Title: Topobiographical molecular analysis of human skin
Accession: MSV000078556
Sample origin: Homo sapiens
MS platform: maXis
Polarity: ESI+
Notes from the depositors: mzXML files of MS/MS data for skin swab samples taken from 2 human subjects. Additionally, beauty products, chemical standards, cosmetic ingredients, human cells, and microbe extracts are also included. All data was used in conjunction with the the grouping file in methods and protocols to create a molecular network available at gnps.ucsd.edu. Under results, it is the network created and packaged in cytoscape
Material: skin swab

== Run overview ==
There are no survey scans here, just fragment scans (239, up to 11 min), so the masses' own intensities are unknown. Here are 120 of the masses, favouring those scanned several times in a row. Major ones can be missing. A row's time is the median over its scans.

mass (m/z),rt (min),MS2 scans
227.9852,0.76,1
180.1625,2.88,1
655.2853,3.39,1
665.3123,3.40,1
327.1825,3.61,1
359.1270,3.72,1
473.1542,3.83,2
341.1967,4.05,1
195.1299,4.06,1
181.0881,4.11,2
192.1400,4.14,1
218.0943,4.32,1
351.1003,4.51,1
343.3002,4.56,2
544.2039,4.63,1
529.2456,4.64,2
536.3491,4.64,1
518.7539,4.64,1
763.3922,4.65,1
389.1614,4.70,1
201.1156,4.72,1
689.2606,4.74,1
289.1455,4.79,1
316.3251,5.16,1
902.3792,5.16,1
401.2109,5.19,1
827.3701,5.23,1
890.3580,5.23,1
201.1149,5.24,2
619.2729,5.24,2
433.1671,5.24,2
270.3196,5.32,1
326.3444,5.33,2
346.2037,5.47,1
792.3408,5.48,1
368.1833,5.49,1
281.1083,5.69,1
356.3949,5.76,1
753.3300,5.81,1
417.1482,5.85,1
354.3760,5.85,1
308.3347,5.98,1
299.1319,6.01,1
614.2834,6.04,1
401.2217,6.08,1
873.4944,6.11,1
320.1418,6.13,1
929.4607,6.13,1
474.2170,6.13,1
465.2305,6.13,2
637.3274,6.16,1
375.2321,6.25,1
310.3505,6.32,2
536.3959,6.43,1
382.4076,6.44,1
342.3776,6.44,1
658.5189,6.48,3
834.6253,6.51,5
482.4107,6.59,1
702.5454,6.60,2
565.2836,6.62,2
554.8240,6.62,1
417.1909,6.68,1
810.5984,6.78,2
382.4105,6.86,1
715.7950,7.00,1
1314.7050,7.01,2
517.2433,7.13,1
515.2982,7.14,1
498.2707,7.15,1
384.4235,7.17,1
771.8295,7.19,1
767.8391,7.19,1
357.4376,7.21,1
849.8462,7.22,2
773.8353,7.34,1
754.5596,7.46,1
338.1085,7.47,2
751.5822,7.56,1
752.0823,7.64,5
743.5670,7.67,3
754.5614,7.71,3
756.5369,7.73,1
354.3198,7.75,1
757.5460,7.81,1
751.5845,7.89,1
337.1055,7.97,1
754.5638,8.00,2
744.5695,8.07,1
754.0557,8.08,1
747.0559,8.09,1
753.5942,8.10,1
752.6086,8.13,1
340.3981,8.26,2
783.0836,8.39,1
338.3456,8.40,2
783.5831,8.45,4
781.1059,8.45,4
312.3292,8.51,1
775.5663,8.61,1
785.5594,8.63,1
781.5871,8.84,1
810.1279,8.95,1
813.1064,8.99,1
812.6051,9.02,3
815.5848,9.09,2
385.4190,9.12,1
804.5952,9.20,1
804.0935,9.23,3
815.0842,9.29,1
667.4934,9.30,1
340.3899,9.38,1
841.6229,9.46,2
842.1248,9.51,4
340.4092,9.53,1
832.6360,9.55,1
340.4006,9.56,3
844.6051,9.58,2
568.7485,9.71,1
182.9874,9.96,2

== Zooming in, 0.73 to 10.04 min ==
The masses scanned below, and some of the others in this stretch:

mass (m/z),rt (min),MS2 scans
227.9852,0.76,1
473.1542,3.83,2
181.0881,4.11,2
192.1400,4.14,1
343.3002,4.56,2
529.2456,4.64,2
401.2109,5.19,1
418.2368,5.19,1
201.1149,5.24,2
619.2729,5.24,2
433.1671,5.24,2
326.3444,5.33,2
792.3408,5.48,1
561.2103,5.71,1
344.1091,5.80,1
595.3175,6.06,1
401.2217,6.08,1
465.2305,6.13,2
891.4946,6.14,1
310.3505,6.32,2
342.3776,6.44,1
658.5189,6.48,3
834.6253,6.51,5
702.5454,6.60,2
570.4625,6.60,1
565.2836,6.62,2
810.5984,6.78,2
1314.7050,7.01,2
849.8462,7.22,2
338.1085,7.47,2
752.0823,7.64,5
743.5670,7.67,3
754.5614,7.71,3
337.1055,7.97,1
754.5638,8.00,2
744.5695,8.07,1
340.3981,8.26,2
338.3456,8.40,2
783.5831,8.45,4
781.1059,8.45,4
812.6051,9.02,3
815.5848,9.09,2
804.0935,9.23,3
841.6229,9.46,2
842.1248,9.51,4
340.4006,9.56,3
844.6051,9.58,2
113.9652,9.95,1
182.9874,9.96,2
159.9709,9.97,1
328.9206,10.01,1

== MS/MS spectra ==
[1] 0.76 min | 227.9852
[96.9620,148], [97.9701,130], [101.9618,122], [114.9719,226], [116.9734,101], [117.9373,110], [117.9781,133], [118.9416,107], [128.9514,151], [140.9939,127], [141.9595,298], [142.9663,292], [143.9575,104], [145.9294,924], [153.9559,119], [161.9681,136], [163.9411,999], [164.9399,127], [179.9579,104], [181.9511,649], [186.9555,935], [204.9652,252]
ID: Reads as inorganic or metal-containing ion.

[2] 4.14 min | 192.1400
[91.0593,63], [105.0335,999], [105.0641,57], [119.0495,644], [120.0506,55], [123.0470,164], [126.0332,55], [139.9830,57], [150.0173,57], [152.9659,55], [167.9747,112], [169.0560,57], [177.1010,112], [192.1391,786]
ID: Best ion formula, uncertain: C12H18NO+. A better scan would help confirm this.
Fragment ions: 192.1391 = C12H18NO+ (precursor); 119.0495 = C8H7O+ loss of C4H11N; 105.0335 = C7H5O+ loss of C5H13N

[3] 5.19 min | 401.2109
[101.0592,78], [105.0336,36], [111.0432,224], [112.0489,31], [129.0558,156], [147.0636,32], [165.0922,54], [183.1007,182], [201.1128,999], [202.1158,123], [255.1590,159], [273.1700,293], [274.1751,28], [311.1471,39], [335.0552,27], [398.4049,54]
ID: Best ion formula, uncertain: C20H33O8+. Class: Carboxylic acids and derivatives.
Fragment ions: 273.1700 = C14H25O5+ loss of C6H8O3; 255.1590 = C14H23O4+ loss of C6H10O4; 201.1128 = C10H17O4+; 183.1007 = C10H15O3+; 129.0558 = C6H9O3+; 111.0432 = C6H7O2+; 101.0592 = C5H9O2+

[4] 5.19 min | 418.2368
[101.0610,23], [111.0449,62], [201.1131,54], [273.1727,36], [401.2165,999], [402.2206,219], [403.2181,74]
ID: Tentatively (AA-BD)2 cylic, O=C1CCCCC(=O)OCCCCOC(=O)CCCCC(=O)OCCCCO1 (C20H32O8, [M+NH4]+).
Ranked candidates for C20H32O8 [M+NH4]+: (AA-BD)2 cylic, O=C1CCCCC(=O)OCCCCOC(=O)CCCCC(=O)OCCCCO1, p=0.56; none of these, p=0.44
Fragment ions: 401.2165 = C20H33O8+ loss of NH3; 111.0449 = C6H7O2+

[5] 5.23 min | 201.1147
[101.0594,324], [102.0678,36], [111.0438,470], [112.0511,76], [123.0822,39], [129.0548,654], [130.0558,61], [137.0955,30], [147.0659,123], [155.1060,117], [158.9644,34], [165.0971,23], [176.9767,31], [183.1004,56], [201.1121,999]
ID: Likely formula C10H16O4 ([M+H]+, ion C10H17O4+).
Fragment ions: 201.1121 = C10H17O4+ (precursor); 183.1004 = C10H15O3+ loss of H2O; 155.1060 = C9H15O2+ loss of CH2O2; 147.0659 = C6H11O4+ loss of C4H6; 137.0955 = C9H13O+ loss of CH2O2 + H2O; 129.0548 = C6H9O3+ loss of C4H8O; 111.0438 = C6H7O2+ loss of C4H10O2; 101.0594 = C5H9O2+ loss of C5H8O2

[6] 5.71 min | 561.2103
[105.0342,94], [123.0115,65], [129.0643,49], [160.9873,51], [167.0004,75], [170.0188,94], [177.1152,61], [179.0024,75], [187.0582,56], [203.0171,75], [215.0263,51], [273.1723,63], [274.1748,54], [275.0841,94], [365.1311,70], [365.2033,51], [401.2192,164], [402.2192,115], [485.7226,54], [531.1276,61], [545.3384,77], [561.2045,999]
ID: Likely formula C27H38O10 ([M+K]+, ion C27H38KO10+). Another ion of the same compound would help confirm this.
Fragment ions: 561.2045 = C27H38KO10+ (precursor); 365.2033 = C19H34KO4+ loss of C8H4O6; 215.0263 = C14H8K+; 203.0171 = C7H7O7+; 187.0582 = C8H11O5+; 105.0342 = C7H5O+

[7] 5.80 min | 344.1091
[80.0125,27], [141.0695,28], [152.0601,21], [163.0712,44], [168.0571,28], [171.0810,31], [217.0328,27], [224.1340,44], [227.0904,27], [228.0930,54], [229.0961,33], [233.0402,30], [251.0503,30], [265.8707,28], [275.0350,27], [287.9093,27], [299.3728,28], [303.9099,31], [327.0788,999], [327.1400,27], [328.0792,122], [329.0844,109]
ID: Reads as calcium adduct ion (CaC14H24O7+).

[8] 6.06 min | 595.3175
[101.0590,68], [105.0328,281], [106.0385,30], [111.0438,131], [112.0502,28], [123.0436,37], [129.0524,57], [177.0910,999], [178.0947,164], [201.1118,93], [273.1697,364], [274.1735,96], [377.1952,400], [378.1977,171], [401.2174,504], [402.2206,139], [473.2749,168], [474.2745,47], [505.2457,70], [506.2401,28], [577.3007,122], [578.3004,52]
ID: Best ion formula, uncertain: C31H47O11+.
Fragment ions: 577.3007 = C31H45O10+ loss of H2O; 505.2457 = C27H37O9+ loss of C4H10O2; 473.2749 = C24H41O9+ loss of C7H6O2; 401.2174 = C20H33O8+ loss of C11H14O3; 377.1952 = C21H29O6+; 273.1697 = C14H25O5+; 201.1118 = C10H17O4+; 177.0910 = C11H13O2+; 129.0524 = C6H9O3+; 111.0438 = C6H7O2+; 105.0328 = C7H5O+; 101.0590 = C5H9O2+

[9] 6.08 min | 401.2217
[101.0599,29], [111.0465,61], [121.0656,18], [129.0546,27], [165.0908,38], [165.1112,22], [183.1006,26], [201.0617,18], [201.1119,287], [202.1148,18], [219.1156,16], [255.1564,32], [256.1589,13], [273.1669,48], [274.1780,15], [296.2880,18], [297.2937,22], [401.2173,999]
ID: Best ion formula, uncertain: C20H33O8+.
Fragment ions: 401.2173 = C20H33O8+ (precursor); 273.1669 = C14H25O5+ loss of C6H8O3; 255.1564 = C14H23O4+ loss of C6H10O4; 219.1156 = C17H15+; 201.1119 = C10H17O4+; 201.0617 = C5H13O8+; 183.1006 = C10H15O3+; 165.1112 = C7H17O4+; 165.0908 = C10H13O2+; 129.0546 = C6H9O3+; 121.0656 = C8H9O+; 101.0599 = C5H9O2+

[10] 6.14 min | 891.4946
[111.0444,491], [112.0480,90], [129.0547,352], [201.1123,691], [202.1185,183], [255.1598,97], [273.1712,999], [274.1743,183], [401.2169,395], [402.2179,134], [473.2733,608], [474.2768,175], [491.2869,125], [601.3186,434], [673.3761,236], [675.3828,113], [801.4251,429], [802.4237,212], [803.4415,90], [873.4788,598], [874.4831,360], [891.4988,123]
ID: Best ion formula, uncertain: C44H75O18+.
Fragment ions: 891.4988 = C44H75O18+ (precursor); 873.4788 = C44H73O17+ loss of H2O; 803.4415 = C40H67O16+ loss of C4H8O2; 801.4251 = C40H65O16+ loss of C4H10O2; 675.3828 = C30H59O16+; 673.3761 = C34H57O13+; 601.3186 = C30H49O12+; 491.2869 = C24H43O10+; 473.2733 = C24H41O9+; 401.2169 = C20H33O8+; 273.1712 = C14H25O5+; 255.1598 = C14H23O4+; 201.1123 = C10H17O4+; 129.0547 = C6H9O3+; 111.0444 = C6H7O2+

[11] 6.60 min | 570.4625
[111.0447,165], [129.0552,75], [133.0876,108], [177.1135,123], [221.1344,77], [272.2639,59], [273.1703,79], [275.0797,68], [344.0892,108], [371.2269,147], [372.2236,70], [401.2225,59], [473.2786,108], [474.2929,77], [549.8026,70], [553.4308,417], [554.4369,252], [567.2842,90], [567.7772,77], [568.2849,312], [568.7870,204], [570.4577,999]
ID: Best ion formula, uncertain: C29H64NO9+. A better scan would help confirm this.

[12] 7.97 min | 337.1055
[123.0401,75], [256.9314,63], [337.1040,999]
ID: [M+Na]+ of C18H18O5, probably Diethylene glycol dibenzoate, O=C(OCCOCCOC(=O)c1ccccc1)c1ccccc1. Another ion of the same compound would help confirm this.
Fragment ions: 337.1040 = C18H18NaO5+ (precursor); 123.0401 = C5H8NaO2+

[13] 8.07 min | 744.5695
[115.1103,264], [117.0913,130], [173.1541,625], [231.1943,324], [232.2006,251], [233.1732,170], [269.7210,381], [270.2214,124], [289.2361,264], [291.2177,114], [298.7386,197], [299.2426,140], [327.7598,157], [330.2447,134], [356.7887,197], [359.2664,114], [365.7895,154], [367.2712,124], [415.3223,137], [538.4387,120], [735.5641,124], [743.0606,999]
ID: Best ion formula, uncertain: C38H80NO12+. The selected precursor is its M+2 isotope peak.

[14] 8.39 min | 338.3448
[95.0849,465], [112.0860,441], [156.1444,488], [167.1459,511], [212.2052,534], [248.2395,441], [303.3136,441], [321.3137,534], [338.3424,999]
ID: Best ion formula, uncertain: C22H44NO+. A better scan would help confirm this.

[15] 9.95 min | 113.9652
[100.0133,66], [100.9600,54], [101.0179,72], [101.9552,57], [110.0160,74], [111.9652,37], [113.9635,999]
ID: Reads as inorganic or metal-containing ion. A better scan would help confirm this.

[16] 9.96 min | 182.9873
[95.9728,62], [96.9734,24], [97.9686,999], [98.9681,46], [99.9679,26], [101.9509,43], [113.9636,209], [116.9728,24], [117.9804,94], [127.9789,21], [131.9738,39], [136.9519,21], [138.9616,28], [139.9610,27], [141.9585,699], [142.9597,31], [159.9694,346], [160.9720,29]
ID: Reads as inorganic or metal-containing ion.

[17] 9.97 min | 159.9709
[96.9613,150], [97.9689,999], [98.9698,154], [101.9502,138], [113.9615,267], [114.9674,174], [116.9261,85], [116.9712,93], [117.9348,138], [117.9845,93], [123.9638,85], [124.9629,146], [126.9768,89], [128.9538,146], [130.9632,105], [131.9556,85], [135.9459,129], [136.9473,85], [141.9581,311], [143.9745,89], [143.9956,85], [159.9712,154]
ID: Reads as inorganic or metal-containing ion. A better scan would help confirm this.

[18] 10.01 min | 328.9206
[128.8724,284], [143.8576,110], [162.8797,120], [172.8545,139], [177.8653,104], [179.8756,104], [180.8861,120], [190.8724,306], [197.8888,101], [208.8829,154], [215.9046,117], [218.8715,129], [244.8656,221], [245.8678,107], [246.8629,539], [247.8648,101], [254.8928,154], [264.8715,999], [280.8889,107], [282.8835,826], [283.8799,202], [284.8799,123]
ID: Reads as inorganic or metal-containing ion. A better scan would help confirm this.

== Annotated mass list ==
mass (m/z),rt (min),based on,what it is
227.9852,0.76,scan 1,probably an inorganic or metal-containing ion
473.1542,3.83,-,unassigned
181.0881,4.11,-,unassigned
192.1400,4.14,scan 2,tentatively C12H18NO+
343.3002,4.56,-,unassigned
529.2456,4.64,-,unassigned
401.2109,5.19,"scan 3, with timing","probably [M+H]+ of the molecule that gives 418.2368 (tentatively (AA-BD)2 cylic), usually a lab contaminant"
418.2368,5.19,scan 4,"tentatively (AA-BD)2 cylic, C20H32O8 [M+NH4]+, usually a lab contaminant"
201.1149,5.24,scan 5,probably C10H16O4 [M+H]+
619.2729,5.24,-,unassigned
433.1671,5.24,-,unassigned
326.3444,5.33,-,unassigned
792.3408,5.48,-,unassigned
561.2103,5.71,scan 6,probably C27H38O10 [M+K]+
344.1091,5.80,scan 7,probably a calcium adduct ion
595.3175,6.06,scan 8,tentatively C31H47O11+
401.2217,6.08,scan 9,tentatively C20H33O8+
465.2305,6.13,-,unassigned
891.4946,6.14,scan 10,tentatively C44H75O18+
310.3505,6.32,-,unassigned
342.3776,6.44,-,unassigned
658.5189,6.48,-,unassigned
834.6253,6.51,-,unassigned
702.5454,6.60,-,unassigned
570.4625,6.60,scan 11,tentatively C29H64NO9+
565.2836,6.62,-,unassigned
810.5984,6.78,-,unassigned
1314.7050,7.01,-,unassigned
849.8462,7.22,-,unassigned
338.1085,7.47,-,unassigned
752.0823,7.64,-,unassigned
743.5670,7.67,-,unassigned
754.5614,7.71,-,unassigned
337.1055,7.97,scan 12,"likely Diethylene glycol dibenzoate, C18H18O5 [M+Na]+, usually a lab contaminant"
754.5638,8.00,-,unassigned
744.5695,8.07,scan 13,perhaps an isotope peak of C38H80NO12+
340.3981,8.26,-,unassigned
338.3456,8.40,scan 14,tentatively C22H44NO+
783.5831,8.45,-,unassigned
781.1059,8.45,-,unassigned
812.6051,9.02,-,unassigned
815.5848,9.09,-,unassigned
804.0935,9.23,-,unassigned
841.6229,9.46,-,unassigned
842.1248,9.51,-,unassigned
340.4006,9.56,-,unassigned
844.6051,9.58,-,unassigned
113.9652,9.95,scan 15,probably an inorganic or metal-containing ion
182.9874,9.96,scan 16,probably an inorganic or metal-containing ion
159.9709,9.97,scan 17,probably an inorganic or metal-containing ion
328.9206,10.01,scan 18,probably an inorganic or metal-containing ion

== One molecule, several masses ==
- At 5.19 min, 2 masses probably come from one molecule, tentatively (AA-BD)2 cylic (C20H32O8), usually a lab contaminant: 418.2368 [M+NH4]+ and 401.2109 [M+H]+.